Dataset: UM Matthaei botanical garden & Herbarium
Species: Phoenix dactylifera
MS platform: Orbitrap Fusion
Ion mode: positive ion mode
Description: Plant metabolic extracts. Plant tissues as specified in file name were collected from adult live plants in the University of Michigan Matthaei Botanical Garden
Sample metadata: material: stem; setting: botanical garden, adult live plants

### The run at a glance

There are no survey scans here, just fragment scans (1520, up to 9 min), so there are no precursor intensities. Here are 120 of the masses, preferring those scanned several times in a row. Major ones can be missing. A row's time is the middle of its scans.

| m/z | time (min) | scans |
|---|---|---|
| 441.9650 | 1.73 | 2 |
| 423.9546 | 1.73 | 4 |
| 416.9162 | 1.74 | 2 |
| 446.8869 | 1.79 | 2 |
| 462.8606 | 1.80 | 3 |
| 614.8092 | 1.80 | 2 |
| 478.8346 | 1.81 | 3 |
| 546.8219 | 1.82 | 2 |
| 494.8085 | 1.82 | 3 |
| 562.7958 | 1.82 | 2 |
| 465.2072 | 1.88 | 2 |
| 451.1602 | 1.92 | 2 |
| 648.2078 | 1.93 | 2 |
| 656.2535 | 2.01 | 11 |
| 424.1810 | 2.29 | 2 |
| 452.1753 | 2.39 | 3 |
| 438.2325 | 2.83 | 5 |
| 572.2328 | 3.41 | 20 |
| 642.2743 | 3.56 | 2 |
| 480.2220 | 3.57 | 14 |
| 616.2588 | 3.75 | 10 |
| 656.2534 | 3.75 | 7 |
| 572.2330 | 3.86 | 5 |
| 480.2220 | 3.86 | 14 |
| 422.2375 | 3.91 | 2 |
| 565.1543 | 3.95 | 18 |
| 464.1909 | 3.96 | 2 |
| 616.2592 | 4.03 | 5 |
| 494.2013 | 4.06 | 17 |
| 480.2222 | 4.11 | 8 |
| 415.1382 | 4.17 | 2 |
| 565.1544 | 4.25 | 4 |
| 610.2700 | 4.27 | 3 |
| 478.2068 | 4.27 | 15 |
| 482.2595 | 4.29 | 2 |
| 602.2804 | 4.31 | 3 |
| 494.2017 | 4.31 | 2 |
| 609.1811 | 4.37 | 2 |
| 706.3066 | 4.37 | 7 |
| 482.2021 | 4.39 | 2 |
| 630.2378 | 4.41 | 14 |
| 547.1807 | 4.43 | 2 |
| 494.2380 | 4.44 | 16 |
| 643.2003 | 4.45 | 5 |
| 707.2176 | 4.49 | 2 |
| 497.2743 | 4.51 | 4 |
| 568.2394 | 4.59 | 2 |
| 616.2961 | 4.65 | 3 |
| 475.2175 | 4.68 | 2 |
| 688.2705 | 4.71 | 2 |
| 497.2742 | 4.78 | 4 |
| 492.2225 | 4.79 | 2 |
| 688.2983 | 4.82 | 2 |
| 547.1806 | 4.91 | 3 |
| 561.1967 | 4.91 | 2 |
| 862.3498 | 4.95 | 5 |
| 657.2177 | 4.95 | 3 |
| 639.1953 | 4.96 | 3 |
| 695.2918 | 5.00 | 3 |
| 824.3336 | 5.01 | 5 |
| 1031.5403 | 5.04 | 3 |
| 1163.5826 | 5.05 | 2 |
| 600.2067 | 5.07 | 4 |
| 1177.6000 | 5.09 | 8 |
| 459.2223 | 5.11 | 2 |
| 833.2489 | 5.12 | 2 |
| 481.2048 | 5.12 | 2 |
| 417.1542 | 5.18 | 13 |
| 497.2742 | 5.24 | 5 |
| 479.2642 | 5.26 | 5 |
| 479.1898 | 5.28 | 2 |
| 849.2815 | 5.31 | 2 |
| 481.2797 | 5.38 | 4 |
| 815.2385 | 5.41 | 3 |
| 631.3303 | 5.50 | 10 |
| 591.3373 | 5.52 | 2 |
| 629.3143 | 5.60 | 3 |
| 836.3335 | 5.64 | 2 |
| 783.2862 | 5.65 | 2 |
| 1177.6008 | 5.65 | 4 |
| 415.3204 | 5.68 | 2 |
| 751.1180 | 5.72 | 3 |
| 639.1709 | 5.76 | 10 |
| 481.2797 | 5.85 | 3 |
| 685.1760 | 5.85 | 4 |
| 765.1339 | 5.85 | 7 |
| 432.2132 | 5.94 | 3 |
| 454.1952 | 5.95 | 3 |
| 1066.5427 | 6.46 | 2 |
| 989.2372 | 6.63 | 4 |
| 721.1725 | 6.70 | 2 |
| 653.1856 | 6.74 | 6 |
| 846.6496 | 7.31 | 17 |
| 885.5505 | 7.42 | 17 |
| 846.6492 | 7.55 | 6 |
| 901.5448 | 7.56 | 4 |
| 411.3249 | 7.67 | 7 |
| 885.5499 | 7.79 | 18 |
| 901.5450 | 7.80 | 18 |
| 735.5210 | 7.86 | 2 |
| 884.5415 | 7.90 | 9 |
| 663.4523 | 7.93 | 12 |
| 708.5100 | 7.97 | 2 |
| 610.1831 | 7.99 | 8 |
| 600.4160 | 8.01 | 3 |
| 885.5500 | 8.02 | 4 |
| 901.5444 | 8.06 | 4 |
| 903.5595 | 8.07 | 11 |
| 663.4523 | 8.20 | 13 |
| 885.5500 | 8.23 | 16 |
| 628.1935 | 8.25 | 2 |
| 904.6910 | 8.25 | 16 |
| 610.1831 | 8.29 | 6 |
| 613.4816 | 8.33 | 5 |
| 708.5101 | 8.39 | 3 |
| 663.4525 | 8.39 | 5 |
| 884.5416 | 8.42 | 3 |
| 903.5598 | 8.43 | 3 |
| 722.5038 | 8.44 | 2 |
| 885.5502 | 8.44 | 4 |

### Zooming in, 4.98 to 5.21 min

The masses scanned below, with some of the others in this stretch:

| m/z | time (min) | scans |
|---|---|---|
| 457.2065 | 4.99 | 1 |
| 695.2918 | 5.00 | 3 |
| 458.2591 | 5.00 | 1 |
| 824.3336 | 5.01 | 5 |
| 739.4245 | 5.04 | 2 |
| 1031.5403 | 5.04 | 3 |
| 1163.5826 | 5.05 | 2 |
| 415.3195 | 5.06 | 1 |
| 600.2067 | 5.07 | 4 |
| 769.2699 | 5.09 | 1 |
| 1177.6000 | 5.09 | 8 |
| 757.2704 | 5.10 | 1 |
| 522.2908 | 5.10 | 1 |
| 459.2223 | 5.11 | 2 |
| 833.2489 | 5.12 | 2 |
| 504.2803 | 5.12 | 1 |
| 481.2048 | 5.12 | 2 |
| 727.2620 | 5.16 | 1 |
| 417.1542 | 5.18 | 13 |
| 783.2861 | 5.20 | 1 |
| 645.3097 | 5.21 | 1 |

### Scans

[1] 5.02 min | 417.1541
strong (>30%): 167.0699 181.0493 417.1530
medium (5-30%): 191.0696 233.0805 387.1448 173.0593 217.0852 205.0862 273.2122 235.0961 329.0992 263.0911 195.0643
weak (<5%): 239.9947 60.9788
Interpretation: The ion is C22H25O8+.
Peak formulas, by exact mass: m/z 417.1530 precursor | m/z 387.1448 C21H23O7+ | m/z 263.0911 C14H15O5+ | m/z 235.0961 C13H15O4+ | m/z 233.0805 C13H13O4+ | m/z 217.0852 C13H13O3+ | m/z 205.0862 C12H13O3+ | m/z 195.0643 C10H11O4+ | m/z 191.0696 C11H11O3+ | m/z 181.0493 C9H9O4+ | m/z 173.0593 C11H9O2+ | m/z 167.0699 C9H11O3+

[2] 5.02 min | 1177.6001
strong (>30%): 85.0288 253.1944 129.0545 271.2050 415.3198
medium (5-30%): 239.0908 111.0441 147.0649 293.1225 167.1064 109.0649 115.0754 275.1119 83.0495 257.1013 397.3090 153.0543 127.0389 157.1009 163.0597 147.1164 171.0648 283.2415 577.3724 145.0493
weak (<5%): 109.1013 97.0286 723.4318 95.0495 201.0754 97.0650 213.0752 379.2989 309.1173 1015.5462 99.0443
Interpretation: The ion is C57H93O25+.
Peak formulas, by exact mass: m/z 723.4318 C39H63O12+ | m/z 415.3198 C27H43O3+ | m/z 397.3090 C27H41O2+ | m/z 293.1225 C12H21O8+ | m/z 283.2415 C21H31+ | m/z 275.1119 C12H19O7+ | m/z 271.2050 C19H27O+ | m/z 257.1013 C12H17O6+ | m/z 253.1944 C19H25+ | m/z 239.0908 C12H15O5+ | m/z 201.0754 C9H13O5+ | m/z 171.0648 C8H11O4+ | m/z 167.1064 C10H15O2+ | m/z 163.0597 C6H11O5+ | m/z 157.1009 C12H13+ | m/z 153.0543 C8H9O3+ | m/z 147.1164 C11H15+ | m/z 147.0649 C6H11O4+ | m/z 145.0493 C6H9O4+ | m/z 129.0545 C6H9O3+ | m/z 127.0389 C6H7O3+ | m/z 115.0754 C6H11O2+ | m/z 111.0441 C6H7O2+ | m/z 109.1013 C8H13+ | m/z 109.0649 C7H9O+ | m/z 97.0650 C6H9O+ | m/z 97.0286 C5H5O2+ | m/z 95.0495 C6H7O+ | m/z 85.0288 C4H5O2+ | m/z 83.0495 C5H7O+

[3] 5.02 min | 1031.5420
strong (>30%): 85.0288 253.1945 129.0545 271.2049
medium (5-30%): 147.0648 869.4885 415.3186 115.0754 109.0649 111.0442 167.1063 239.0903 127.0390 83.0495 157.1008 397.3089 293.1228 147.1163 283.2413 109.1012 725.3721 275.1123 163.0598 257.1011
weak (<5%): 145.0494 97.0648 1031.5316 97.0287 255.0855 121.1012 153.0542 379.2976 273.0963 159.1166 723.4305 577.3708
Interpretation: The ion is C51H83O21+.
Ranked candidates: Protodioscin, CC(CCC1(O)OC2CC3C4CC=C5CC(OC6OC(CO)C(OC7OC(C)C(O)C(O)C7O)C(O)C6OC6OC(C)C(O)C(O)C6O)CCC5(C)C4CCC3(C)C2C1C)COC1OC(CO)C(O)C(O)C1O as [M+H-H2O]+ (0.29) | Pseudoprotodioscin, CC1=C(CCC(C)COC2OC(CO)C(O)C(O)C2O)OC2CC3C4CC=C5CC(OC6OC(CO)C(OC7OC(C)C(O)C(O)C7O)C(O)C6OC6OC(C)C(O)C(O)C6O)CCC5(C)C4CCC3(C)C12 as [M+H]+ (0.06) | CC(CCC1(O)OC2CC3C4CC=C5CC(OC6OC(CO)C(O)C(OC7OC(C)C(O)C(O)C7O)C6OC6OC(C)C(O)C(O)C6O)CCC5(C)C4CCC3(C)C2C1C)COC1OC(CO)C(O)C(O)C1O as [M+H-H2O]+ (0.04) | something else (0.61)
Peak formulas, by exact mass: m/z 1031.5316 precursor | m/z 869.4885 C45H73O16+ | m/z 725.3721 C37H57O14+ | m/z 397.3089 C27H41O2+ | m/z 293.1228 C12H21O8+ | m/z 283.2413 C21H31+ | m/z 275.1123 C12H19O7+ | m/z 271.2049 C19H27O+ | m/z 257.1011 C12H17O6+ | m/z 255.0855 C12H15O6+ | m/z 253.1945 C19H25+ | m/z 167.1063 C10H15O2+ | m/z 163.0598 C6H11O5+ | m/z 157.1008 C12H13+ | m/z 153.0542 C8H9O3+ | m/z 147.1163 C11H15+ | m/z 147.0648 C6H11O4+ | m/z 145.0494 C6H9O4+ | m/z 129.0545 C6H9O3+ | m/z 127.0390 C6H7O3+ | m/z 121.1012 C9H13+ | m/z 115.0754 C6H11O2+ | m/z 111.0442 C6H7O2+ | m/z 109.1012 C8H13+ | m/z 109.0649 C7H9O+ | m/z 97.0648 C6H9O+ | m/z 97.0287 C5H5O2+ | m/z 85.0288 C4H5O2+ | m/z 83.0495 C5H7O+

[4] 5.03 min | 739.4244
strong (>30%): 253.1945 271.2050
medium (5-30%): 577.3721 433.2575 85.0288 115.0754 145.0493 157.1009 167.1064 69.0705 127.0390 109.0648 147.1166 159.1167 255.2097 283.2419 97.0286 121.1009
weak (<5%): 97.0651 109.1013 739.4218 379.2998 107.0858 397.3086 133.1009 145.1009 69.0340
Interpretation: Tentatively CC(CCC1(O)OC2CC3C4CC=C5CC(OC6OC(CO)C(O)C(O)C6O)CCC5(C)C4CCC3(C)C2C1C)COC1OC(CO)C(O)C(O)C1O or a related isomer (C39H64O14, [M+H-H2O]+).
Ranked candidates: CC(CCC1(O)OC2CC3C4CC=C5CC(OC6OC(CO)C(O)C(O)C6O)CCC5(C)C4CCC3(C)C2C1C)COC1OC(CO)C(O)C(O)C1O as [M+H-H2O]+ (0.13) | Funkioside C, CC1CCC2(OC1)OC1CC3C4CC=C5CC(OC6OC(CO)C(OC7OC(CO)C(O)C(O)C7O)C(O)C6O)CCC5(C)C4CCC3(C)C1C2C as [M+H]+ (0.13) | Melongoside F, CC1CCC2(OC1)OC1CC3C4CC=C5CC(OC6OC(CO)C(O)C(O)C6OC6OC(CO)C(O)C(O)C6O)CCC5(C)C4CCC3(C)C1C2C as [M+H]+ (0.07) | CC1CCC2(OC1)OC1CC3C4CC=C5CC(OC6OC(CO)C(O)C(OC7OC(CO)C(O)C(O)C7O)C6O)CCC5(C)C4CCC3(C)C1C2C as [M+H]+ (0.04) | something else (0.63)
Peak formulas, by exact mass: m/z 739.4218 precursor | m/z 577.3721 C33H53O8+ | m/z 433.2575 C25H37O6+ | m/z 283.2419 C21H31+ | m/z 271.2050 C19H27O+ | m/z 255.2097 C19H27+ | m/z 253.1945 C19H25+ | m/z 167.1064 C10H15O2+ | m/z 159.1167 C12H15+ | m/z 157.1009 C12H13+ | m/z 147.1166 C11H15+ | m/z 145.0493 C6H9O4+ | m/z 127.0390 C6H7O3+ | m/z 121.1009 C9H13+ | m/z 115.0754 C6H11O2+ | m/z 109.1013 C8H13+ | m/z 109.0648 C7H9O+ | m/z 97.0651 C6H9O+ | m/z 97.0286 C5H5O2+ | m/z 85.0288 C4H5O2+ | m/z 69.0705 C5H9+

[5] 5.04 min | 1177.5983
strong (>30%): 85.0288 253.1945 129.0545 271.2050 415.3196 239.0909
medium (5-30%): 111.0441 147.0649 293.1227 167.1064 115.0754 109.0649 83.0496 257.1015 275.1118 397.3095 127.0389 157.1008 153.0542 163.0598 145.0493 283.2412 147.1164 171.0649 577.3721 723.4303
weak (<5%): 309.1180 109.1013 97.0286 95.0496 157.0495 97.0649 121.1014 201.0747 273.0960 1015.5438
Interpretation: The ion is C57H93O25+.
Peak formulas, by exact mass: m/z 723.4303 C39H63O12+ | m/z 415.3196 C27H43O3+ | m/z 397.3095 C27H41O2+ | m/z 309.1180 C12H21O9+ | m/z 293.1227 C12H21O8+ | m/z 283.2412 C21H31+ | m/z 275.1118 C12H19O7+ | m/z 271.2050 C19H27O+ | m/z 257.1015 C12H17O6+ | m/z 253.1945 C19H25+ | m/z 239.0909 C12H15O5+ | m/z 171.0649 C8H11O4+ | m/z 167.1064 C10H15O2+ | m/z 163.0598 C6H11O5+ | m/z 157.1008 C12H13+ | m/z 157.0495 C7H9O4+ | m/z 153.0542 C8H9O3+ | m/z 147.1164 C11H15+ | m/z 147.0649 C6H11O4+ | m/z 145.0493 C6H9O4+ | m/z 129.0545 C6H9O3+ | m/z 127.0389 C6H7O3+ | m/z 121.1014 C9H13+ | m/z 115.0754 C6H11O2+ | m/z 111.0441 C6H7O2+ | m/z 109.1013 C8H13+ | m/z 109.0649 C7H9O+ | m/z 97.0649 C6H9O+ | m/z 97.0286 C5H5O2+ | m/z 95.0496 C6H7O+ | m/z 85.0288 C4H5O2+ | m/z 83.0496 C5H7O+

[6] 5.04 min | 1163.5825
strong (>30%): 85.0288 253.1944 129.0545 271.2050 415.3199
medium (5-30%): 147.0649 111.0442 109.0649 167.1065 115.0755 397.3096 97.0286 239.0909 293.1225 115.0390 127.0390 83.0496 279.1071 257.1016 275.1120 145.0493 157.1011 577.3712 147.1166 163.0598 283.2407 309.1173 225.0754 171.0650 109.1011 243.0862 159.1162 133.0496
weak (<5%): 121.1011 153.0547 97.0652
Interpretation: The ion is C56H91O25+.
Peak formulas, by exact mass: m/z 415.3199 C27H43O3+ | m/z 397.3096 C27H41O2+ | m/z 309.1173 C12H21O9+ | m/z 293.1225 C12H21O8+ | m/z 279.1071 C11H19O8+ | m/z 275.1120 C12H19O7+ | m/z 271.2050 C19H27O+ | m/z 257.1016 C12H17O6+ | m/z 253.1944 C19H25+ | m/z 243.0862 C11H15O6+ | m/z 239.0909 C12H15O5+ | m/z 225.0754 C11H13O5+ | m/z 171.0650 C8H11O4+ | m/z 167.1065 C10H15O2+ | m/z 163.0598 C6H11O5+ | m/z 159.1162 C12H15+ | m/z 157.1011 C12H13+ | m/z 153.0547 C8H9O3+ | m/z 147.1166 C11H15+ | m/z 147.0649 C6H11O4+ | m/z 145.0493 C6H9O4+ | m/z 133.0496 C5H9O4+ | m/z 129.0545 C6H9O3+ | m/z 127.0390 C6H7O3+ | m/z 121.1011 C9H13+ | m/z 115.0755 C6H11O2+ | m/z 115.0390 C5H7O3+ | m/z 111.0442 C6H7O2+ | m/z 109.1011 C8H13+ | m/z 109.0649 C7H9O+ | m/z 97.0652 C6H9O+ | m/z 97.0286 C5H5O2+ | m/z 85.0288 C4H5O2+ | m/z 83.0496 C5H7O+

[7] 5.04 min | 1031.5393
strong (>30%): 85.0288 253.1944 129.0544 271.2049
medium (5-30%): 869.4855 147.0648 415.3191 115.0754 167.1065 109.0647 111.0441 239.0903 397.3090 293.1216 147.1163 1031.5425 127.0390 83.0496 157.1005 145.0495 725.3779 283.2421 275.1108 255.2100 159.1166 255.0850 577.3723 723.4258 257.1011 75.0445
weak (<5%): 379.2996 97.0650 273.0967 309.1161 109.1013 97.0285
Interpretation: The ion is C51H83O21+.
Ranked candidates: Protodioscin, CC(CCC1(O)OC2CC3C4CC=C5CC(OC6OC(CO)C(OC7OC(C)C(O)C(O)C7O)C(O)C6OC6OC(C)C(O)C(O)C6O)CCC5(C)C4CCC3(C)C2C1C)COC1OC(CO)C(O)C(O)C1O as [M+H-H2O]+ (0.29) | Pseudoprotodioscin, CC1=C(CCC(C)COC2OC(CO)C(O)C(O)C2O)OC2CC3C4CC=C5CC(OC6OC(CO)C(OC7OC(C)C(O)C(O)C7O)C(O)C6OC6OC(C)C(O)C(O)C6O)CCC5(C)C4CCC3(C)C12 as [M+H]+ (0.06) | CC(CCC1(O)OC2CC3C4CC=C5CC(OC6OC(CO)C(O)C(OC7OC(C)C(O)C(O)C7O)C6OC6OC(C)C(O)C(O)C6O)CCC5(C)C4CCC3(C)C2C1C)COC1OC(CO)C(O)C(O)C1O as [M+H-H2O]+ (0.04) | something else (0.61)
Peak formulas, by exact mass: m/z 1031.5425 precursor | m/z 577.3723 C33H53O8+ | m/z 415.3191 C27H43O3+ | m/z 397.3090 C27H41O2+ | m/z 379.2996 C27H39O+ | m/z 283.2421 C21H31+ | m/z 273.0967 C12H17O7+ | m/z 271.2049 C19H27O+ | m/z 257.1011 C12H17O6+ | m/z 255.2100 C19H27+ | m/z 253.1944 C19H25+ | m/z 167.1065 C10H15O2+ | m/z 159.1166 C12H15+ | m/z 157.1005 C12H13+ | m/z 147.1163 C11H15+ | m/z 147.0648 C6H11O4+ | m/z 145.0495 C6H9O4+ | m/z 129.0544 C6H9O3+ | m/z 127.0390 C6H7O3+ | m/z 115.0754 C6H11O2+ | m/z 111.0441 C6H7O2+ | m/z 109.1013 C8H13+ | m/z 109.0647 C7H9O+ | m/z 97.0650 C6H9O+ | m/z 97.0285 C5H5O2+ | m/z 85.0288 C4H5O2+ | m/z 83.0496 C5H7O+ | m/z 75.0445 C3H7O2+

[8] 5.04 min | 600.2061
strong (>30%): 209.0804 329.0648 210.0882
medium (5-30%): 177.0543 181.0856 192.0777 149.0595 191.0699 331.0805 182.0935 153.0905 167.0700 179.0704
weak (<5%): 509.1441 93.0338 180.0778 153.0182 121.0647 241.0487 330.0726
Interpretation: Likely formula C30H30O12 ([M+NH4]+, ion C30H34NO12+).
Ranked candidates for C30H30O12 [M+NH4]+: COc1cc(C(OC)C(COC(C)=O)Oc2c(OC)cc(-c3cc(=O)c4c(O)cc(O)cc4o3)cc2OC)ccc1O (0.11) | something else (0.89)
Peak formulas, by exact mass: m/z 509.1441 C27H25O10+ | m/z 331.0805 C17H15O7+ | m/z 329.0648 C17H13O7+ | m/z 210.0882 C11H14O4+• | m/z 209.0804 C11H13O4+ | m/z 192.0777 C11H12O3+• | m/z 191.0699 C11H11O3+ | m/z 181.0856 C10H13O3+ | m/z 179.0704 C10H11O3+ | m/z 177.0543 C10H9O3+ | m/z 167.0700 C9H11O3+ | m/z 153.0905 C9H13O2+ | m/z 149.0595 C9H9O2+ | m/z 93.0338 C6H5O+

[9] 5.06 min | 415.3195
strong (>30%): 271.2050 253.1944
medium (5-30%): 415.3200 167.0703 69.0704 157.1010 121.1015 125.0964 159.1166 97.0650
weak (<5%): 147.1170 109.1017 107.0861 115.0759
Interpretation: diosgenin, C27H42O3, [M+H]+, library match (level 2). SMILES C1(O)CCC2(C)C(=CCC3C2CCC2(C)C3CC3OC4(CCC(C)CO4)C(C)C32)C1.
Peak formulas, by exact mass: m/z 415.3200 precursor | m/z 271.2050 C19H27O+ | m/z 253.1944 C19H25+ | m/z 159.1166 C12H15+ | m/z 157.1010 C12H13+ | m/z 147.1170 C11H15+ | m/z 125.0964 C8H13O+ | m/z 121.1015 C9H13+ | m/z 115.0759 C6H11O2+ | m/z 109.1017 C8H13+ | m/z 107.0861 C8H11+

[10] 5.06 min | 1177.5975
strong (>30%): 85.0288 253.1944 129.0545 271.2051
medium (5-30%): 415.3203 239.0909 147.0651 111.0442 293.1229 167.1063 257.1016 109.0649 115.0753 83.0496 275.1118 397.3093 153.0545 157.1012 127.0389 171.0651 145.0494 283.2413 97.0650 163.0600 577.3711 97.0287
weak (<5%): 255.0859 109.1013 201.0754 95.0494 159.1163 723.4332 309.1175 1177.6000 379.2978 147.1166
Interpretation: The ion is C57H93O25+.
Peak formulas, by exact mass: m/z 1177.6000 precursor | m/z 415.3203 C27H43O3+ | m/z 397.3093 C27H41O2+ | m/z 293.1229 C12H21O8+ | m/z 283.2413 C21H31+ | m/z 275.1118 C12H19O7+ | m/z 271.2051 C19H27O+ | m/z 257.1016 C12H17O6+ | m/z 255.0859 C12H15O6+ | m/z 253.1944 C19H25+ | m/z 239.0909 C12H15O5+ | m/z 201.0754 C9H13O5+ | m/z 171.0651 C8H11O4+ | m/z 167.1063 C10H15O2+ | m/z 163.0600 C6H11O5+ | m/z 159.1163 C12H15+ | m/z 157.1012 C12H13+ | m/z 153.0545 C8H9O3+ | m/z 147.0651 C6H11O4+ | m/z 145.0494 C6H9O4+ | m/z 129.0545 C6H9O3+ | m/z 127.0389 C6H7O3+ | m/z 115.0753 C6H11O2+ | m/z 111.0442 C6H7O2+ | m/z 109.1013 C8H13+ | m/z 109.0649 C7H9O+ | m/z 97.0650 C6H9O+ | m/z 97.0287 C5H5O2+ | m/z 95.0494 C6H7O+ | m/z 85.0288 C4H5O2+ | m/z 83.0496 C5H7O+

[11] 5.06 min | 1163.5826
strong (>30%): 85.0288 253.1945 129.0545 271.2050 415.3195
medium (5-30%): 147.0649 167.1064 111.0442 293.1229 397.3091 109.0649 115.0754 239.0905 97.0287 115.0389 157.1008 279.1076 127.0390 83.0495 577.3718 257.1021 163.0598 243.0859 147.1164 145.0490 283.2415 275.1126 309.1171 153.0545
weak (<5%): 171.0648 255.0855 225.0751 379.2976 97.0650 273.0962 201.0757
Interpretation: The ion is C56H91O25+.
Peak formulas, by exact mass: m/z 415.3195 C27H43O3+ | m/z 397.3091 C27H41O2+ | m/z 309.1171 C12H21O9+ | m/z 293.1229 C12H21O8+ | m/z 283.2415 C21H31+ | m/z 279.1076 C11H19O8+ | m/z 275.1126 C12H19O7+ | m/z 273.0962 C12H17O7+ | m/z 271.2050 C19H27O+ | m/z 257.1021 C12H17O6+ | m/z 255.0855 C12H15O6+ | m/z 253.1945 C19H25+ | m/z 243.0859 C11H15O6+ | m/z 239.0905 C12H15O5+ | m/z 225.0751 C11H13O5+ | m/z 171.0648 C8H11O4+ | m/z 167.1064 C10H15O2+ | m/z 163.0598 C6H11O5+ | m/z 157.1008 C12H13+ | m/z 153.0545 C8H9O3+ | m/z 147.1164 C11H15+ | m/z 147.0649 C6H11O4+ | m/z 145.0490 C6H9O4+ | m/z 129.0545 C6H9O3+ | m/z 127.0390 C6H7O3+ | m/z 115.0754 C6H11O2+ | m/z 115.0389 C5H7O3+ | m/z 111.0442 C6H7O2+ | m/z 109.0649 C7H9O+ | m/z 97.0650 C6H9O+ | m/z 97.0287 C5H5O2+ | m/z 85.0288 C4H5O2+ | m/z 83.0495 C5H7O+

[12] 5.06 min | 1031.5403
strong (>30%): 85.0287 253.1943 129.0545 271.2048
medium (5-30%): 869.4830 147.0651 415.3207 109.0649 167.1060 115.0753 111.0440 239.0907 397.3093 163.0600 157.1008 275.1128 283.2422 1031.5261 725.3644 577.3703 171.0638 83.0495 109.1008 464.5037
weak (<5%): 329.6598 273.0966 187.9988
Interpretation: The ion is C51H83O21+.
Peak formulas, by exact mass: m/z 415.3207 C27H43O3+ | m/z 397.3093 C27H41O2+ | m/z 283.2422 C21H31+ | m/z 275.1128 C12H19O7+ | m/z 273.0966 C12H17O7+ | m/z 271.2048 C19H27O+ | m/z 253.1943 C19H25+ | m/z 239.0907 C12H15O5+ | m/z 167.1060 C10H15O2+ | m/z 163.0600 C6H11O5+ | m/z 157.1008 C12H13+ | m/z 147.0651 C6H11O4+ | m/z 129.0545 C6H9O3+ | m/z 115.0753 C6H11O2+ | m/z 111.0440 C6H7O2+ | m/z 109.1008 C8H13+ | m/z 109.0649 C7H9O+ | m/z 85.0287 C4H5O2+ | m/z 83.0495 C5H7O+

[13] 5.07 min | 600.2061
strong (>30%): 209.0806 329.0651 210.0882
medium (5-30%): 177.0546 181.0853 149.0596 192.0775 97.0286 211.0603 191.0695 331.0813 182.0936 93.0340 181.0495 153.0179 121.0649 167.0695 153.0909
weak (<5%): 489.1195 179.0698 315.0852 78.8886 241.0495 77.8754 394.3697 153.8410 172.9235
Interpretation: Likely formula C30H30O12 ([M+NH4]+, ion C30H34NO12+).
Ranked candidates for C30H30O12 [M+NH4]+: COc1cc(C(OC)C(COC(C)=O)Oc2c(OC)cc(-c3cc(=O)c4c(O)cc(O)cc4o3)cc2OC)ccc1O (0.11) | something else (0.89)
Peak formulas, by exact mass: m/z 489.1195 C27H21O9+ | m/z 331.0813 C17H15O7+ | m/z 329.0651 C17H13O7+ | m/z 315.0852 C17H15O6+ | m/z 241.0495 C14H9O4+ | m/z 211.0603 C10H11O5+ | m/z 210.0882 C11H14O4+• | m/z 209.0806 C11H13O4+ | m/z 192.0775 C11H12O3+• | m/z 191.0695 C11H11O3+ | m/z 181.0853 C10H13O3+ | m/z 181.0495 C9H9O4+ | m/z 179.0698 C10H11O3+ | m/z 177.0546 C10H9O3+ | m/z 167.0695 C9H11O3+ | m/z 153.0909 C9H13O2+ | m/z 153.0179 C7H5O4+ | m/z 149.0596 C9H9O2+ | m/z 121.0649 C8H9O+ | m/z 97.0286 C5H5O2+ | m/z 93.0340 C6H5O+

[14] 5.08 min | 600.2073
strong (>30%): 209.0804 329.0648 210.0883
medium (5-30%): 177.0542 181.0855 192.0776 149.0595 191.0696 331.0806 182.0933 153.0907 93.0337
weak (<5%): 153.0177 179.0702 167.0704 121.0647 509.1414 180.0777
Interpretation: Likely formula C30H30O12 ([M+NH4]+, ion C30H34NO12+).
Ranked candidates for C30H30O12 [M+NH4]+: COc1cc(C(OC)C(COC(C)=O)Oc2c(OC)cc(-c3cc(=O)c4c(O)cc(O)cc4o3)cc2OC)ccc1O (0.11) | something else (0.89)
Peak formulas, by exact mass: m/z 331.0806 C17H15O7+ | m/z 329.0648 C17H13O7+ | m/z 210.0883 C11H14O4+• | m/z 209.0804 C11H13O4+ | m/z 192.0776 C11H12O3+• | m/z 191.0696 C11H11O3+ | m/z 181.0855 C10H13O3+ | m/z 179.0702 C10H11O3+ | m/z 177.0542 C10H9O3+ | m/z 153.0907 C9H13O2+ | m/z 153.0177 C7H5O4+ | m/z 149.0595 C9H9O2+ | m/z 93.0337 C6H5O+

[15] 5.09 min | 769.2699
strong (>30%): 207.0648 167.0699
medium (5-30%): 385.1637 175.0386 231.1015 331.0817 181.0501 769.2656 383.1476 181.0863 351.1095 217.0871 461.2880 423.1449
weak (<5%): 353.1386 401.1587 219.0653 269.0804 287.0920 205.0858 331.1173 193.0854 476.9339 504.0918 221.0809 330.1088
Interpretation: Likely formula C37H46O16 ([M+Na]+, ion C37H46NaO16+). A better scan would help confirm this.
Peak formulas, by exact mass: m/z 769.2656 precursor | m/z 423.1449 C24H23O7+ | m/z 353.1386 C21H21O5+ | m/z 351.1095 C17H19O8+ | m/z 331.0817 C17H15O7+ | m/z 269.0804 C16H13O4+ | m/z 231.1015 C14H15O3+ | m/z 219.0653 C12H11O4+ | m/z 217.0871 C13H13O3+ | m/z 207.0648 C11H11O4+ | m/z 181.0863 C10H13O3+ | m/z 181.0501 C9H9O4+ | m/z 175.0386 C10H7O3+ | m/z 167.0699 C9H11O3+

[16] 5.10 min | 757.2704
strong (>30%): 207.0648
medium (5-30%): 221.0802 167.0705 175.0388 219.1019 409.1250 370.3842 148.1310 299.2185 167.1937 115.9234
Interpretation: Ion formula probably C38H45O16+.
Peak formulas, by exact mass: m/z 221.0802 C12H13O4+ | m/z 219.1019 C13H15O3+ | m/z 207.0648 C11H11O4+ | m/z 175.0388 C10H7O3+ | m/z 167.0705 C9H11O3+

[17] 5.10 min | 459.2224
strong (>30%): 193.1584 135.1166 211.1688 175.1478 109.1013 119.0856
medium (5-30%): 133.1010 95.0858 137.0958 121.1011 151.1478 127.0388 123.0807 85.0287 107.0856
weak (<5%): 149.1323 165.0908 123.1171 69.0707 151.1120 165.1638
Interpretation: Tentatively CC1=CC(=O)CC(C)(C)C1CCC(C)OC1OC(COC(=O)CC(=O)O)C(O)C(O)C1O or a related isomer (C22H34O10, [M+H]+).
Peak formulas, by exact mass: m/z 211.1688 C13H23O2+ | m/z 193.1584 C13H21O+ | m/z 175.1478 C13H19+ | m/z 151.1478 C11H19+ | m/z 149.1323 C11H17+ | m/z 137.0958 C9H13O+ | m/z 135.1166 C10H15+ | m/z 133.1010 C10H13+ | m/z 127.0388 C6H7O3+ | m/z 123.0807 C8H11O+ | m/z 121.1011 C9H13+ | m/z 119.0856 C9H11+ | m/z 109.1013 C8H13+ | m/z 107.0856 C8H11+ | m/z 95.0858 C7H11+ | m/z 85.0287 C4H5O2+

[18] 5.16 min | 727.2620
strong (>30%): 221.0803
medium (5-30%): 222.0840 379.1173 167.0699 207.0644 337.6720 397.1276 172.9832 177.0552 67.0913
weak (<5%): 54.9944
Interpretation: The ion is C37H43O15+. A better scan would help confirm this.
Peak formulas, by exact mass: m/z 397.1276 C22H21O7+ | m/z 379.1173 C22H19O6+ | m/z 221.0803 C12H13O4+ | m/z 207.0644 C11H11O4+ | m/z 177.0552 C10H9O3+ | m/z 167.0699 C9H11O3+

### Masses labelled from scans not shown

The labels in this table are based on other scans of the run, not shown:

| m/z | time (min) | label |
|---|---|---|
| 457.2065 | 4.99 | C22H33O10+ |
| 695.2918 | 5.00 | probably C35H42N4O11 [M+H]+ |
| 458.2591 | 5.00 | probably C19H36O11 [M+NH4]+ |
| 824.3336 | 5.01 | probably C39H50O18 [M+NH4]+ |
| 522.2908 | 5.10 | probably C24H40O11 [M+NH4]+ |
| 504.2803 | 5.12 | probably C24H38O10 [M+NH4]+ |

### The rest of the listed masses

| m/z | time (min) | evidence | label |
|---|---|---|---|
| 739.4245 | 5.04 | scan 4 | tentatively CC(CCC1(O)OC2CC3C4CC=C5CC(OC6OC(CO)C(O)C(O)C6O)CCC5(C)C4CCC3(C)C2C1C)COC1OC(CO)C(O)C(O)C1O or an isomer, C39H64O14 [M+H-H2O]+ |
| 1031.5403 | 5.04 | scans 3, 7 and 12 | C51H83O21+ |
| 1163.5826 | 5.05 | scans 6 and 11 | C56H91O25+ |
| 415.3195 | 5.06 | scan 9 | putatively diosgenin, C27H42O3 [M+H]+ |
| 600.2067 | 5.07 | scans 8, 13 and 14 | probably C30H30O12 [M+NH4]+ |
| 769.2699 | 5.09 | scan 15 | probably C37H46O16 [M+Na]+ |
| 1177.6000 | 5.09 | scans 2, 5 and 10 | C57H93O25+ |
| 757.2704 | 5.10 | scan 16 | tentatively C38H45O16+ |
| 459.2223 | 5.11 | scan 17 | tentatively CC1=CC(=O)CC(C)(C)C1CCC(C)OC1OC(COC(=O)CC(=O)O)C(O)C(O)C1O or an isomer, C22H34O10 [M+H]+ |
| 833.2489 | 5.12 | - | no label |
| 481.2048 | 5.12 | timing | probably [M+Na]+ of the molecule that gives 459.2223 (C22H34O10) |
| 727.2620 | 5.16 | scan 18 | probably C37H43O15+ |
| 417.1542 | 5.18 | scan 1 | C22H25O8+ |
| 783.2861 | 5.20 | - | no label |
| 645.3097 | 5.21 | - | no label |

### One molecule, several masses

- At 5.11 min, 2 masses probably come from one molecule, tentatively CC1=CC(=O)CC(C)(C)C1CCC(C)OC1OC(COC(=O)CC(=O)O)C(O)C(O)C1O or an isomer (C22H34O10): 459.2223 [M+H]+ and 481.2048 [M+Na]+.